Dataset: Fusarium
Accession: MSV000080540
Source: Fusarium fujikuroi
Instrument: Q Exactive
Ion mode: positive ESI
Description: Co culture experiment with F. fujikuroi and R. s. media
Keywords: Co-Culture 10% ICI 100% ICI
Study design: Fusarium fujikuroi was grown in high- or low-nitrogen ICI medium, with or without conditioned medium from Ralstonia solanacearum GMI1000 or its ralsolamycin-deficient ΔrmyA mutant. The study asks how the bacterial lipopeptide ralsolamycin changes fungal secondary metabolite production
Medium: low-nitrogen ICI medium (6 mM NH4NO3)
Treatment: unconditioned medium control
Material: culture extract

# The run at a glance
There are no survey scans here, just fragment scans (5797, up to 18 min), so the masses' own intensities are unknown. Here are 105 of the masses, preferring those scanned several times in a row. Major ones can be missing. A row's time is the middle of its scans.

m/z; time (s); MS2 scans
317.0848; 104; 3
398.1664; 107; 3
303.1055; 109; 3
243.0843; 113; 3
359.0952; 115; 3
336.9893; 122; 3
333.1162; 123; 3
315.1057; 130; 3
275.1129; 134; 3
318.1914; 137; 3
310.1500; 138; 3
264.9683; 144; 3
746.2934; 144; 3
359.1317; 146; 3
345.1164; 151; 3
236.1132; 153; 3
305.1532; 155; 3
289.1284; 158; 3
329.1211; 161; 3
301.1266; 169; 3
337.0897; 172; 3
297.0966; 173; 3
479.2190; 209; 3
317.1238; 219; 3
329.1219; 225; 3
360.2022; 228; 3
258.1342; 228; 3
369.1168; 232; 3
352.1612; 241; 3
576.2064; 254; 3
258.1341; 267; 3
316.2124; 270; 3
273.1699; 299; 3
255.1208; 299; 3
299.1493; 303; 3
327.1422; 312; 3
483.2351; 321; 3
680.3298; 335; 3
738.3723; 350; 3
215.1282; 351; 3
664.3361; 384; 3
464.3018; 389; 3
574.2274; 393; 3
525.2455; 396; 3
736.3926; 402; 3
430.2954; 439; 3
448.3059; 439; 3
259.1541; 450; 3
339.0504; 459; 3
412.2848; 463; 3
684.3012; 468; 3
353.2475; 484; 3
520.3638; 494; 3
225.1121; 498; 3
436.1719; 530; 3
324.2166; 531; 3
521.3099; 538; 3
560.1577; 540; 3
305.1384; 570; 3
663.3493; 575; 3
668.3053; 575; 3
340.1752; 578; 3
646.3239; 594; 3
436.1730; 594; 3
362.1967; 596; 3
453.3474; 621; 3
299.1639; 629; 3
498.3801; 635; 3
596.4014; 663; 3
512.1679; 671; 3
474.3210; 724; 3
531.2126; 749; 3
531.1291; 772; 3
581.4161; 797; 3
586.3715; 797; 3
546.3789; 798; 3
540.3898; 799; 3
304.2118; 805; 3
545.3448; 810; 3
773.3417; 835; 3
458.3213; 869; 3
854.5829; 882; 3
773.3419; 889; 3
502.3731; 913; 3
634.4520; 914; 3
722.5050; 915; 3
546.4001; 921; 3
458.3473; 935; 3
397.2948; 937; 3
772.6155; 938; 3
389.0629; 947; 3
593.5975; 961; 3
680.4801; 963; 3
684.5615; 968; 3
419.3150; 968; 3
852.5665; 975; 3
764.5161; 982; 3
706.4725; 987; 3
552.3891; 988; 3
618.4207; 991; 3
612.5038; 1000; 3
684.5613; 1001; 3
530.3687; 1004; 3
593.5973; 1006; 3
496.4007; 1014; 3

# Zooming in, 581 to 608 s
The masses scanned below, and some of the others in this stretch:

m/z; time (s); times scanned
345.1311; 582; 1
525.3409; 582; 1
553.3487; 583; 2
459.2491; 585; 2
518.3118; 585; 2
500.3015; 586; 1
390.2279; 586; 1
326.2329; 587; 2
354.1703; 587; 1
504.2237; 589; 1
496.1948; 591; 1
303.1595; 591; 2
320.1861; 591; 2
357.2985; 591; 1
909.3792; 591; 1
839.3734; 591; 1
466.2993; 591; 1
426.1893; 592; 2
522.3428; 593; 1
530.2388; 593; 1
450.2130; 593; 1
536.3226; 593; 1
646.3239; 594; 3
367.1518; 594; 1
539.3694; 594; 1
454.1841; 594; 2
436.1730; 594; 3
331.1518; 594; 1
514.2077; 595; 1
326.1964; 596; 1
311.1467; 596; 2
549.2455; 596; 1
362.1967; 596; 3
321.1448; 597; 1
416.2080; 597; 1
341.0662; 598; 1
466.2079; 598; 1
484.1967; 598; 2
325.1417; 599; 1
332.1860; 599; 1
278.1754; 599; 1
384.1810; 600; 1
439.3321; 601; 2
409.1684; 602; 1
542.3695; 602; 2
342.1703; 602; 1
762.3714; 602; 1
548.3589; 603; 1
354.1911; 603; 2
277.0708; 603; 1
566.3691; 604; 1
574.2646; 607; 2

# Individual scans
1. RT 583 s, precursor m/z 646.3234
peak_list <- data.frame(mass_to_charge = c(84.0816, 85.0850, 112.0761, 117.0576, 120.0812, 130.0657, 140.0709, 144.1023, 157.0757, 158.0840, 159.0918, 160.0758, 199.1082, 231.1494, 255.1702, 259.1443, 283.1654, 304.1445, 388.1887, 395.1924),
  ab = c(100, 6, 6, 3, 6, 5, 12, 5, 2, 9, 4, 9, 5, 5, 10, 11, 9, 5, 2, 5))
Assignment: C35H44N5O7+; most likely C35H43N5O7 as [M+H]+. No structure assigned.
Ranked candidates for C35H43N5O7 [M+H]+: apicidin F, COn1cc(CC2N=C(O)C(CCCCCC(=O)O)N=C(O)C3CCCCN3C(=O)C(Cc3ccccc3)N=C2O)c2ccccc21 14% | not listed 86%
Peak formulas, by exact mass: 84.0816: C5H10N+ | 112.0761: C6H10NO+ | 120.0812: C8H10N+ | 130.0657: C9H8N+ | 140.0709: C7H10NO2+ | 144.1023: C7H14NO2+ | 160.0758: C10H10NO+ | 199.1082: C9H15N2O3+ | 231.1494: C14H19N2O+ | 255.1702: C13H23N2O3+ | 259.1443: C15H19N2O2+ | 283.1654: C14H23N2O4+ | 304.1445: C19H18N3O+ | 395.1924: C18H27N4O6+

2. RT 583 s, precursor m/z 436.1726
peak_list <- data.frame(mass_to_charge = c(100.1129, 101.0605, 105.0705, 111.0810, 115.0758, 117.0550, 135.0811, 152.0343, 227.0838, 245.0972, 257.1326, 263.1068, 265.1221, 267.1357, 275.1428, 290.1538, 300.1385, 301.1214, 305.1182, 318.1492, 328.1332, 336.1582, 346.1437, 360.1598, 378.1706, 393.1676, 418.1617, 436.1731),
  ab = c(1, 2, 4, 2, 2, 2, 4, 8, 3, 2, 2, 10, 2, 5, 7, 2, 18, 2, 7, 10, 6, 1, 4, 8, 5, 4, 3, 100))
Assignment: C23H27NNaO6+; most likely C23H27NO6 as [M+Na]+. No structure assigned.
Peak formulas, by exact mass: 100.1129: C6H14N+ | 101.0605: C5H9O2+ | 105.0705: C8H9+ | 111.0810: C7H11O+ | 115.0758: C6H11O2+ | 117.0550: C5H9O3+ | 135.0811: C9H11O+ | 152.0343: C7H6NO3+ | 245.0972: C18H13O+ | 257.1326: C20H17+ | 263.1068: C18H15O2+ | 267.1357: C16H20NaO2+ | 301.1214: C19H18NaO2+ | 305.1182: C20H17O3+ | 336.1582: C19H23NNaO3+ | 393.1676: C22H26NaO5+ (loss of HNCO) | 418.1617: C23H25NNaO5+ (loss of H2O) | 436.1731: C23H27NNaO6+ (precursor)

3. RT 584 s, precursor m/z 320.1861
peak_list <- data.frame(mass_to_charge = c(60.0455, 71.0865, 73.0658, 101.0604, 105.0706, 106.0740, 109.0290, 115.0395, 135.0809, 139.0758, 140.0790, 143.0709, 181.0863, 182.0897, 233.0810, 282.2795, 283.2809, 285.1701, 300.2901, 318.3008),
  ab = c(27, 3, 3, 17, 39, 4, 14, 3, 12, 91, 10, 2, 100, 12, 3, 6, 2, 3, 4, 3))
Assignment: Formula candidates: C18H26NO4+ 0.77. If C18H26NO4+: assigned product ions: 181.0863 C10H13O3+, 139.0758 C8H11O2+, 135.0809 C9H11O+, 109.0290 C6H5O2+, 105.0706 C8H9+, 101.0604 C5H9O2+, 60.0455 C2H6NO+. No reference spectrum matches.

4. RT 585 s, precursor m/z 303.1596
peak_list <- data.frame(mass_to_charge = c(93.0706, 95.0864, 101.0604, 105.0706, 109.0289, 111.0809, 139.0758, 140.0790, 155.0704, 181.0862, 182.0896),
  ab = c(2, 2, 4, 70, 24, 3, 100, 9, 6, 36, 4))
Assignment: C18H23O4+; most likely C18H22O4 as [M+H]+. No structure assigned.
Peak formulas, by exact mass: 105.0706: C8H9+ | 109.0289: C6H5O2+ | 139.0758: C8H11O2+ | 155.0704: C8H11O3+ | 181.0862: C10H13O3+

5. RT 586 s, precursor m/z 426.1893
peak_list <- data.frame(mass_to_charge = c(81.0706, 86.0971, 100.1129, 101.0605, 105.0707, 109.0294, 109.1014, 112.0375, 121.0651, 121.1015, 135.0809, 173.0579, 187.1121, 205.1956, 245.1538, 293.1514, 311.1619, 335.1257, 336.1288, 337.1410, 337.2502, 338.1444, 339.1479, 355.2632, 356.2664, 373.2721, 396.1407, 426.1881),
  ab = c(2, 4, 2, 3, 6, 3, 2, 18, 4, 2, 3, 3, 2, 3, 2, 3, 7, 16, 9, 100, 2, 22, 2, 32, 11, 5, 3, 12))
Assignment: C22H29NNaO6+; most likely C22H29NO6 as [M+Na]+. No structure assigned. This scan alone may not settle the call.
Peak formulas, by exact mass: 105.0707: C8H9+ | 112.0375: C3H7NNaO2+ | 311.1619: C18H24NaO3+ | 335.1257: C19H20NaO4+ (loss of C3H9NO2) | 337.1410: C19H22NaO4+ (loss of C3H7NO2) | 426.1881: C22H29NNaO6+ (precursor)

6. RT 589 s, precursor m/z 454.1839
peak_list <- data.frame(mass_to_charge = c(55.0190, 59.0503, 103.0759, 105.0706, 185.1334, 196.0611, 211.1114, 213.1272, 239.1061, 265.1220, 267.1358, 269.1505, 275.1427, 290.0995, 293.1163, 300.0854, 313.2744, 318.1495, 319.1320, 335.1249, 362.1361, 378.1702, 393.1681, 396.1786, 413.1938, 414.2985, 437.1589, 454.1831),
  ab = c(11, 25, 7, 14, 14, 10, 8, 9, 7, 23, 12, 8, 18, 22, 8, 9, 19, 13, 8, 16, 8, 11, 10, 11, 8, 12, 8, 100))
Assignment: Ion formula probably C23H29NNaO7+. This ion alone may not settle the call.
Peak formulas, by exact mass: 59.0503: C3H7O+ | 103.0759: C5H11O2+ | 105.0706: C8H9+ | 185.1334: C14H17+ | 196.0611: C9H10NO4+ | 211.1114: C15H15O+ | 213.1272: C15H17O+ | 267.1358: C16H20NaO2+ | 269.1505: C16H22NaO2+ | 290.0995: C13H17NNaO5+ | 293.1163: C17H18NaO3+ | 300.0854: C14H15NNaO5+ | 318.1495: C21H20NO2+ | 335.1249: C19H20NaO4+ | 362.1361: C20H21NNaO4+ (loss of C3H8O3) | 393.1681: C22H26NaO5+ (loss of CH3NO2) | 396.1786: C21H27NNaO5+ (loss of C2H2O2) | 437.1589: C23H26NaO7+ (loss of NH3) | 454.1831: C23H29NNaO7+ (precursor)

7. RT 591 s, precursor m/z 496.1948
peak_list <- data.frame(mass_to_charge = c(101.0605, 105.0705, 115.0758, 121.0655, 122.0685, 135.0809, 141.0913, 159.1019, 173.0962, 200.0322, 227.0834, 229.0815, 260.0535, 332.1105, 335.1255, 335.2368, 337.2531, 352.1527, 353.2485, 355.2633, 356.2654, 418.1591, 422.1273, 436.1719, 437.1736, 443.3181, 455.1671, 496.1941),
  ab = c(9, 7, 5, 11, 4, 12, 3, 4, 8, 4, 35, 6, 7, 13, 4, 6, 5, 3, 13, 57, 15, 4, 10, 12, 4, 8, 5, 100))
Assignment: C25H31NNaO8+; most likely C25H31NO8 as [M+Na]+. No structure assigned.
Peak formulas, by exact mass: 101.0605: C5H9O2+ | 105.0705: C8H9+ | 115.0758: C6H11O2+ | 121.0655: C8H9O+ | 135.0809: C9H11O+ | 141.0913: C8H13O2+ | 159.1019: C8H15O3+ | 173.0962: C12H13O+ | 200.0322: C9H7NNaO3+ | 260.0535: C11H11NNaO5+ | 332.1105: C15H19NNaO6+ | 335.1255: C19H20NaO4+ | 352.1527: C19H23NNaO4+ | 436.1719: C23H27NNaO6+ (loss of C2H4O2) | 455.1671: C23H28NaO8+ (loss of C2H3N) | 496.1941: C25H31NNaO8+ (precursor)

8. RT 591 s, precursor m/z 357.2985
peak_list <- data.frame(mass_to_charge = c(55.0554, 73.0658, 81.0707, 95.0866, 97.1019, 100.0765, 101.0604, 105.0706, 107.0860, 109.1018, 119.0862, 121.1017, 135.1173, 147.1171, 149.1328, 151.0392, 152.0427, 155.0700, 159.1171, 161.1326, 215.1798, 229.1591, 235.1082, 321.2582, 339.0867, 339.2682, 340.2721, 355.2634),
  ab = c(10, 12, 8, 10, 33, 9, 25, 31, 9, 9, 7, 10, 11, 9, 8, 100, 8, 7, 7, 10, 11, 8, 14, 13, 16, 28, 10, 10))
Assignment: Ion formula probably C21H41O4+.

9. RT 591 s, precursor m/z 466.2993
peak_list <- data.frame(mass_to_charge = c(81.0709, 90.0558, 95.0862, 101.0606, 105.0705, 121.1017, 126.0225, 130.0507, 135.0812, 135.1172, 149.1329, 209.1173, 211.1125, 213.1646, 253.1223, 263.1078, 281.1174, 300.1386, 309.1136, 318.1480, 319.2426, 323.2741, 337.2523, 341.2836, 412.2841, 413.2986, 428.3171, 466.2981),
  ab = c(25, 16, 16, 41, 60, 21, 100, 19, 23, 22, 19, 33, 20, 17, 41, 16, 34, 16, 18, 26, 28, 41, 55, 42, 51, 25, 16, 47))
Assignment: [M+H-H2O]+ of C26H45NO5S; a weak lead is Taurolithocholic acid, CC(CCC(=O)NCCS(=O)(=O)O)C1CCC2C3CCC4CC(O)CCC4(C)C3CCC12C or something close to it.
Peak formulas, by exact mass: 81.0709: C6H9+ | 90.0558: C3H8NO2+ | 95.0862: C7H11+ | 101.0606: C5H9O2+ | 105.0705: C8H9+ | 121.1017: C9H13+ | 126.0225: C2H8NO3S+ | 130.0507: C5H8NO3+ | 135.0812: C9H11O+ | 135.1172: C10H15+ | 149.1329: C11H17+ | 209.1173: C12H17O3+ | 211.1125: C15H15O+ | 213.1646: C16H21+ | 253.1223: C17H17O2+ | 300.1386: C15H24O4S+• | 319.2426: C24H31+ | 323.2741: C24H35+ | 337.2523: C24H33O+ | 341.2836: C24H37O+ | 412.2841: C26H38NO3+ | 466.2981: C26H44NO4S+ (precursor)

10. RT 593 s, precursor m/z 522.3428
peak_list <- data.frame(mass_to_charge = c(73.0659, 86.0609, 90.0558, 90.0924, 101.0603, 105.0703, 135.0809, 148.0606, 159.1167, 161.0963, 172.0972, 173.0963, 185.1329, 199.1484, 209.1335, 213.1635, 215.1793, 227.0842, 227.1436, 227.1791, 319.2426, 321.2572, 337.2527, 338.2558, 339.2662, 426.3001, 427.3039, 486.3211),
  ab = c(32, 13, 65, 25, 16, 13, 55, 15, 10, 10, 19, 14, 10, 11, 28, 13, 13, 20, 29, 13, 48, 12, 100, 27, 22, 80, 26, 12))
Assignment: C29H48NO7+; most likely C29H47NO7 as [M+H]+. No structure assigned.
Peak formulas, by exact mass: 73.0659: C4H9O+ | 86.0609: C4H8NO+ | 90.0558: C3H8NO2+ | 90.0924: C4H12NO+ | 101.0603: C5H9O2+ | 105.0703: C8H9+ | 135.0809: C9H11O+ | 148.0606: C5H10NO4+ | 159.1167: C12H15+ | 161.0963: C11H13O+ | 172.0972: C8H14NO3+ | 173.0963: C12H13O+ | 185.1329: C14H17+ | 199.1484: C15H19+ | 209.1335: C16H17+ | 213.1635: C16H21+ | 215.1793: C16H23+ | 227.1436: C16H19O+ | 227.1791: C17H23+ | 426.3001: C27H40NO3+ | 486.3211: C29H44NO5+ (loss of 2 H2O)

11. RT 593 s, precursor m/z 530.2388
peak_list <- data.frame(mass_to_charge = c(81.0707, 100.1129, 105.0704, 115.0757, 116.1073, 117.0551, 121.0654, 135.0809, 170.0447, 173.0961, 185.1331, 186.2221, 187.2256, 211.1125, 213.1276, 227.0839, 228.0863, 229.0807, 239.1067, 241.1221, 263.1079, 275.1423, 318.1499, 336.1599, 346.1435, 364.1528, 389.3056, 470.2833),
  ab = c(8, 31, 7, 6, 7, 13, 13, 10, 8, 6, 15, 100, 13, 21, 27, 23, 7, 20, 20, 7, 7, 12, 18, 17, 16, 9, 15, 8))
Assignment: Low-mass fragments fit 121.0654 C8H9O+, 117.0551 C5H9O3+, 105.0704 C8H9+, 100.1129 C6H14N+, 81.0707 C6H9+. Formula candidates: C28H36NO9+ 0.41. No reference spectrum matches.

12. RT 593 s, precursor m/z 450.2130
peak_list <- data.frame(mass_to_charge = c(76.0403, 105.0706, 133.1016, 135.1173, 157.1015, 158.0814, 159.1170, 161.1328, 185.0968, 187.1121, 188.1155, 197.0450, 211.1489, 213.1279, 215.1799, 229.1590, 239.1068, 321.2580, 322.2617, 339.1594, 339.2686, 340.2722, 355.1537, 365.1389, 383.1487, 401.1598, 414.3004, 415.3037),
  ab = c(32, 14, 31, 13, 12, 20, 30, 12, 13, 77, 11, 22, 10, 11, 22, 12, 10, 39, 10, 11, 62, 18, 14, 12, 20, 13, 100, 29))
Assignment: Ion formula probably C23H32NO8+. This scan alone may not settle the call.
Peak formulas, by exact mass: 105.0706: C8H9+ | 133.1016: C10H13+ | 135.1173: C10H15+ | 157.1015: C12H13+ | 158.0814: C7H12NO3+ | 159.1170: C12H15+ | 161.1328: C12H17+ | 185.0968: C13H13O+ | 187.1121: C13H15O+ | 197.0450: C9H9O5+ | 211.1489: C16H19+ | 213.1279: C15H17O+ | 215.1799: C16H23+ | 229.1590: C16H21O+ | 239.1068: C16H15O2+ | 339.1594: C21H23O4+ | 355.1537: C21H23O5+ | 365.1389: C22H21O5+ | 383.1487: C22H23O6+ | 401.1598: C22H25O7+

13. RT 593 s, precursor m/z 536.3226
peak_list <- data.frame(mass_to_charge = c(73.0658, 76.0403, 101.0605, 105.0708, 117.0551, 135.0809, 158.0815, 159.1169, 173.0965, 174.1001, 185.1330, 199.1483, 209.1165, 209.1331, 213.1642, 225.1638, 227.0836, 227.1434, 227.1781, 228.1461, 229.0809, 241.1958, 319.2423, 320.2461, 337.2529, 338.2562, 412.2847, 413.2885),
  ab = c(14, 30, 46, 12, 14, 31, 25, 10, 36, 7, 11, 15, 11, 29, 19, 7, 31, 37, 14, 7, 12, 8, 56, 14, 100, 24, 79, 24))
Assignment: Low-mass fragments fit 159.1169 C12H15+, 117.0551 C5H9O3+, 105.0708 C8H9+, 101.0605 C5H9O2+, 76.0403 C2H6NO2+, 73.0658 C4H9O+. No formula scored well. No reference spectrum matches.

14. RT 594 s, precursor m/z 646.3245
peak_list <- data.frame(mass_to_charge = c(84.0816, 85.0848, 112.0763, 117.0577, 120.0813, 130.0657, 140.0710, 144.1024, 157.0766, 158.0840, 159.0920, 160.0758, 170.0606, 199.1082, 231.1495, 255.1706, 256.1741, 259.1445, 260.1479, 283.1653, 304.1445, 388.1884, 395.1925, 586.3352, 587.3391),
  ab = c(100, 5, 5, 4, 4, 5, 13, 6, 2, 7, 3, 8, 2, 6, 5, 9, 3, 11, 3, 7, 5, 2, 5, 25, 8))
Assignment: C35H44N5O7+; most likely C35H43N5O7 as [M+H]+. No structure assigned.
Ranked candidates for C35H43N5O7 [M+H]+: apicidin F, COn1cc(CC2N=C(O)C(CCCCCC(=O)O)N=C(O)C3CCCCN3C(=O)C(Cc3ccccc3)N=C2O)c2ccccc21 14% | not listed 86%
Peak formulas, by exact mass: 84.0816: C5H10N+ | 112.0763: C6H10NO+ | 120.0813: C8H10N+ | 130.0657: C9H8N+ | 140.0710: C7H10NO2+ | 144.1024: C7H14NO2+ | 160.0758: C10H10NO+ | 199.1082: C9H15N2O3+ | 231.1495: C14H19N2O+ | 255.1706: C13H23N2O3+ | 259.1445: C15H19N2O2+ | 283.1653: C14H23N2O4+ | 304.1445: C19H18N3O+ | 395.1925: C18H27N4O6+

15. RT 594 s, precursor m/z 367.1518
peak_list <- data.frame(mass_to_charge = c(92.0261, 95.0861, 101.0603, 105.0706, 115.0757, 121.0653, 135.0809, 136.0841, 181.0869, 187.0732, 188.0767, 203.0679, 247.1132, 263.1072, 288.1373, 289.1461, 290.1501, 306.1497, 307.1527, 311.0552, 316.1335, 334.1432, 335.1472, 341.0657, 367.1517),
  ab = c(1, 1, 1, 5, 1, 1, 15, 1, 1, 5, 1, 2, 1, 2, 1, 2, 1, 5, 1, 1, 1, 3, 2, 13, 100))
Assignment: Ion formula probably C20H24NaO5+.
Peak formulas, by exact mass: 95.0861: C7H11+ | 101.0603: C5H9O2+ | 105.0706: C8H9+ | 115.0757: C6H11O2+ | 121.0653: C8H9O+ | 135.0809: C9H11O+ | 181.0869: C10H13O3+ | 187.0732: C10H12NaO2+ | 203.0679: C10H12NaO3+ | 247.1132: C18H15O+ | 263.1072: C18H15O2+ | 289.1461: C17H21O4+ (loss of C3H3NaO) | 367.1517: C20H24NaO5+ (precursor)

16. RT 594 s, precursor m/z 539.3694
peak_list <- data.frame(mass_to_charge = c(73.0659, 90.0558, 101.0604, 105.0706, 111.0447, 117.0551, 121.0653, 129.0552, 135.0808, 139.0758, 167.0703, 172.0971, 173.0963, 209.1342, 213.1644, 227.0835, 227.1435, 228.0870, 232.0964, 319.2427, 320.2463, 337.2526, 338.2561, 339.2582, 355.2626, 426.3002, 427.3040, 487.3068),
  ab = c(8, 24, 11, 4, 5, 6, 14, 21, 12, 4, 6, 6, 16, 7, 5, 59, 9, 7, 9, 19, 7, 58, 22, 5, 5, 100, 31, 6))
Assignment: Comes out with scan 10, and together they fit one molecule, C29H47NO7, as [M+H]+ there and [M+NH4]+ here. So this ion is probably C29H51N2O7+.
Peak formulas, by exact mass: 73.0659: C4H9O+ | 90.0558: C3H8NO2+ | 101.0604: C5H9O2+ | 105.0706: C8H9+ | 111.0447: C6H7O2+ | 117.0551: C5H9O3+ | 121.0653: C8H9O+ | 129.0552: C6H9O3+ | 135.0808: C9H11O+ | 139.0758: C8H11O2+ | 167.0703: C9H11O3+ | 172.0971: C8H14NO3+ | 173.0963: C12H13O+ | 209.1342: C16H17+ | 213.1644: C16H21+ | 227.0835: C13H11N2O2+ | 227.1435: C16H19O+ | 232.0964: C13H14NO3+ | 426.3002: C27H40NO3+

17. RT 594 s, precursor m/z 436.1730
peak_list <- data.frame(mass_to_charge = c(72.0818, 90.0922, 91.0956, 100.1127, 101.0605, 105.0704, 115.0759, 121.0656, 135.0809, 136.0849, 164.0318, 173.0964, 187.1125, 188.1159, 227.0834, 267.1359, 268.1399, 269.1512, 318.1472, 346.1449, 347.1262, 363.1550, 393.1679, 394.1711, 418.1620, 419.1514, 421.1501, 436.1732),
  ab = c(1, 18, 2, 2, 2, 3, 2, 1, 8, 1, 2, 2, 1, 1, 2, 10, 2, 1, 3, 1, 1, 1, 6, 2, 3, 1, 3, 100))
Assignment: C23H27NNaO6+; most likely C23H27NO6 as [M+Na]+. No structure assigned.
Peak formulas, by exact mass: 72.0818: C4H10N+ | 90.0922: C4H12NO+ | 100.1127: C6H14N+ | 101.0605: C5H9O2+ | 105.0704: C8H9+ | 115.0759: C6H11O2+ | 121.0656: C8H9O+ | 135.0809: C9H11O+ | 164.0318: C6H7NNaO3+ | 173.0964: C12H13O+ | 187.1125: C13H15O+ | 267.1359: C16H20NaO2+ | 269.1512: C16H22NaO2+ | 318.1472: C19H21NNaO2+ | 346.1449: C22H20NO3+ | 347.1262: C20H20NaO4+ (loss of C3H7NO2) | 393.1679: C22H26NaO5+ (loss of HNCO) | 418.1620: C23H25NNaO5+ (loss of H2O) | 421.1501: C22H24NNaO6+• | 436.1732: C23H27NNaO6+ (precursor)

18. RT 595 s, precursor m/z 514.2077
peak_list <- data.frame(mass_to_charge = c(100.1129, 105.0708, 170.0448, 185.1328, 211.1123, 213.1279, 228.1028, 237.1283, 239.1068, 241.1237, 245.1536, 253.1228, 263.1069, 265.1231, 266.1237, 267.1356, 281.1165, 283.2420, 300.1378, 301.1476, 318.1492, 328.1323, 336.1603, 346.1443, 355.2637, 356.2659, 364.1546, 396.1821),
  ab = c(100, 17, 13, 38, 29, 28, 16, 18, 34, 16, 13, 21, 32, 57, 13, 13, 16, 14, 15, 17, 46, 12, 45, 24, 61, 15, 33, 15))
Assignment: Low-mass fragments fit 105.0708 C8H9+, 100.1129 C6H14N+. No formula scored well. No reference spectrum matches.

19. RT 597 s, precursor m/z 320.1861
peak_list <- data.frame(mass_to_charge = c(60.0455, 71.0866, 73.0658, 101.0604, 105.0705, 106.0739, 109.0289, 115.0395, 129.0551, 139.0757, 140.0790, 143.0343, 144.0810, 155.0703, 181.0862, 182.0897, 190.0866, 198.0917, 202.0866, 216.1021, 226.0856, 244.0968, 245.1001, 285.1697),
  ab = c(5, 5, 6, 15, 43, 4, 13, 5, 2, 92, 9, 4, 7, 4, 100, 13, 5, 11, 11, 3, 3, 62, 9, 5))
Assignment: This mass peaks at the same time as that of scan 4, and together they fit one molecule, C18H22O4, as [M+H]+ there and [M+NH4]+ here. So this ion is probably C18H26NO4+.
Peak formulas, by exact mass: 71.0866: C5H11+ | 73.0658: C4H9O+ | 101.0604: C5H9O2+ | 105.0705: C8H9+ | 109.0289: C6H5O2+ | 115.0395: C5H7O3+ | 139.0757: C8H11O2+ | 143.0343: C6H7O4+ | 155.0703: C8H11O3+ | 181.0862: C10H13O3+ | 190.0866: C11H12NO2+ | 202.0866: C12H12NO2+

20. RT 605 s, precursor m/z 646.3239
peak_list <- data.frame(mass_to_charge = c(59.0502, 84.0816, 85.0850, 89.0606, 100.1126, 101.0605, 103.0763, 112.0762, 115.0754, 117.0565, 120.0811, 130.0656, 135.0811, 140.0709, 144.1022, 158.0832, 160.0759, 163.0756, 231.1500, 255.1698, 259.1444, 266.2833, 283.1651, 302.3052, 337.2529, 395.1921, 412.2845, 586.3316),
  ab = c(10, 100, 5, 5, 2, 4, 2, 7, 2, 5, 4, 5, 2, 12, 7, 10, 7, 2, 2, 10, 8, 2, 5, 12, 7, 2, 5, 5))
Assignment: C35H44N5O7+; most likely C35H43N5O7 as [M+H]+. No structure assigned.
Ranked candidates for C35H43N5O7 [M+H]+: apicidin F, COn1cc(CC2N=C(O)C(CCCCCC(=O)O)N=C(O)C3CCCCN3C(=O)C(Cc3ccccc3)N=C2O)c2ccccc21 14% | not listed 86%
Peak formulas, by exact mass: 59.0502: C3H7O+ | 84.0816: C5H10N+ | 101.0605: C5H9O2+ | 112.0762: C6H10NO+ | 120.0811: C8H10N+ | 130.0656: C9H8N+ | 140.0709: C7H10NO2+ | 144.1022: C7H14NO2+ | 160.0759: C10H10NO+ | 259.1444: C15H19N2O2+ | 283.1651: C14H23N2O4+ | 337.2529: C24H33O+

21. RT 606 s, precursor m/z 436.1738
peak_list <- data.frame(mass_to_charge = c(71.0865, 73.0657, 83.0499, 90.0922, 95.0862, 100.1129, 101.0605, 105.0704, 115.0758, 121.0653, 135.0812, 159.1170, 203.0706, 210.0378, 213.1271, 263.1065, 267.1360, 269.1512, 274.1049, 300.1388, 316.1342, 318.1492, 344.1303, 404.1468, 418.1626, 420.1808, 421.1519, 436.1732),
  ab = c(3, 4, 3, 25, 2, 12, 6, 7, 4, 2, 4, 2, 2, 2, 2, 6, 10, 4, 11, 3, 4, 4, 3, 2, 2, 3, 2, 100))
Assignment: C23H27NNaO6+; most likely C23H27NO6 as [M+Na]+. No structure assigned.
Peak formulas, by exact mass: 71.0865: C5H11+ | 73.0657: C4H9O+ | 83.0499: C5H7O+ | 90.0922: C4H12NO+ | 95.0862: C7H11+ | 100.1129: C6H14N+ | 101.0605: C5H9O2+ | 105.0704: C8H9+ | 115.0758: C6H11O2+ | 121.0653: C8H9O+ | 135.0812: C9H11O+ | 159.1170: C12H15+ | 203.0706: C12H11O3+ | 210.0378: C7H9NNaO5+ | 213.1271: C15H17O+ | 267.1360: C16H20NaO2+ | 269.1512: C16H22NaO2+ | 274.1049: C13H17NNaO4+ | 300.1388: C21H18NO+ | 316.1342: C21H18NO2+ | 344.1303: C22H18NO3+ | 404.1468: C22H23NNaO5+ (loss of CH4O) | 418.1626: C23H25NNaO5+ (loss of H2O) | 436.1732: C23H27NNaO6+ (precursor)

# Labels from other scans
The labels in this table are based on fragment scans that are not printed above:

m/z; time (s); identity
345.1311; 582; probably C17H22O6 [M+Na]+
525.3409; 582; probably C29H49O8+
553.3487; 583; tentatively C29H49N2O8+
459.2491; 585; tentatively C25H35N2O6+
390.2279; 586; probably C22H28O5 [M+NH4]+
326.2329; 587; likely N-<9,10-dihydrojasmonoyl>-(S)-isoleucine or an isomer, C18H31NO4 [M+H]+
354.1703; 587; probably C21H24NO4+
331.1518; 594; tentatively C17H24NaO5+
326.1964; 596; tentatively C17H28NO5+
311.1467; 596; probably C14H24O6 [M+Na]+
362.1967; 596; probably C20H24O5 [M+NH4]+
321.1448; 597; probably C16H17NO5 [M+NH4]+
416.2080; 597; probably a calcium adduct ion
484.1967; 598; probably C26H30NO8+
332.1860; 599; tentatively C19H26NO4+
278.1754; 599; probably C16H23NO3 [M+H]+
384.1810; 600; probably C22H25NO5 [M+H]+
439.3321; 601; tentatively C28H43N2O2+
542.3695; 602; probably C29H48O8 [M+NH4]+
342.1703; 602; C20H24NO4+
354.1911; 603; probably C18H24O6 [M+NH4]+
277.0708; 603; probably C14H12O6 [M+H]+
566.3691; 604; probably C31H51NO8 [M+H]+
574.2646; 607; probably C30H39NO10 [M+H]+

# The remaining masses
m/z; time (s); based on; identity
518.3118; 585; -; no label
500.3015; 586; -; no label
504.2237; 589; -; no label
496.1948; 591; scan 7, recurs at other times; probably C25H31NO8 [M+Na]+ (perhaps background, or a peak's tail)
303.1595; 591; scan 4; probably C18H22O4 [M+H]+
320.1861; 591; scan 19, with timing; probably [M+NH4]+ of the molecule that gives 303.1595 (C18H22O4)
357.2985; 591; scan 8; tentatively C21H41O4+
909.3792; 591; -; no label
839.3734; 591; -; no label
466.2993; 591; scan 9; tentatively Taurolithocholic acid or an isomer, C26H45NO5S [M+H-H2O]+
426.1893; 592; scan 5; probably C22H29NO6 [M+Na]+
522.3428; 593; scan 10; probably C29H47NO7 [M+H]+
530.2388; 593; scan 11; no label
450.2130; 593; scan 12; tentatively C23H32NO8+
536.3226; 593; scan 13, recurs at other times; no label (perhaps background, or a peak's tail)
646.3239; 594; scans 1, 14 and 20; probably C35H43N5O7 [M+H]+
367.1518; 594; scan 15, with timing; probably [M+Na]+ of the molecule that gives 362.1967 (C20H24O5)
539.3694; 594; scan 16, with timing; probably [M+NH4]+ of the molecule that gives 522.3428 (C29H47NO7)
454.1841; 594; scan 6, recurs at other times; tentatively C23H29NNaO7+ (perhaps background, or a peak's tail)
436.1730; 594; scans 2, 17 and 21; probably C23H27NO6 [M+Na]+
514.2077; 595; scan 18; no label
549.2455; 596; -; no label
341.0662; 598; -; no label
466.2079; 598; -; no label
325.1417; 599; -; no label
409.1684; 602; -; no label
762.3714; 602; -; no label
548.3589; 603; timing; probably [M+H-H2O]+ of the molecule that gives 566.3691 (C31H51NO8)

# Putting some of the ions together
- At 591 s, 2 masses probably come from one molecule, C18H22O4: 303.1595 [M+H]+ and 320.1861 [M+NH4]+.
- At 593 s, 2 masses probably come from one molecule, C29H47NO7: 522.3428 [M+H]+ and 539.3694 [M+NH4]+.
- At 596 s, 2 masses probably come from one molecule, C20H24O5: 362.1967 [M+NH4]+ and 367.1518 [M+Na]+.
- At 604 s, 2 masses probably come from one molecule, C31H51NO8: 566.3691 [M+H]+ and 548.3589 [M+H-H2O]+.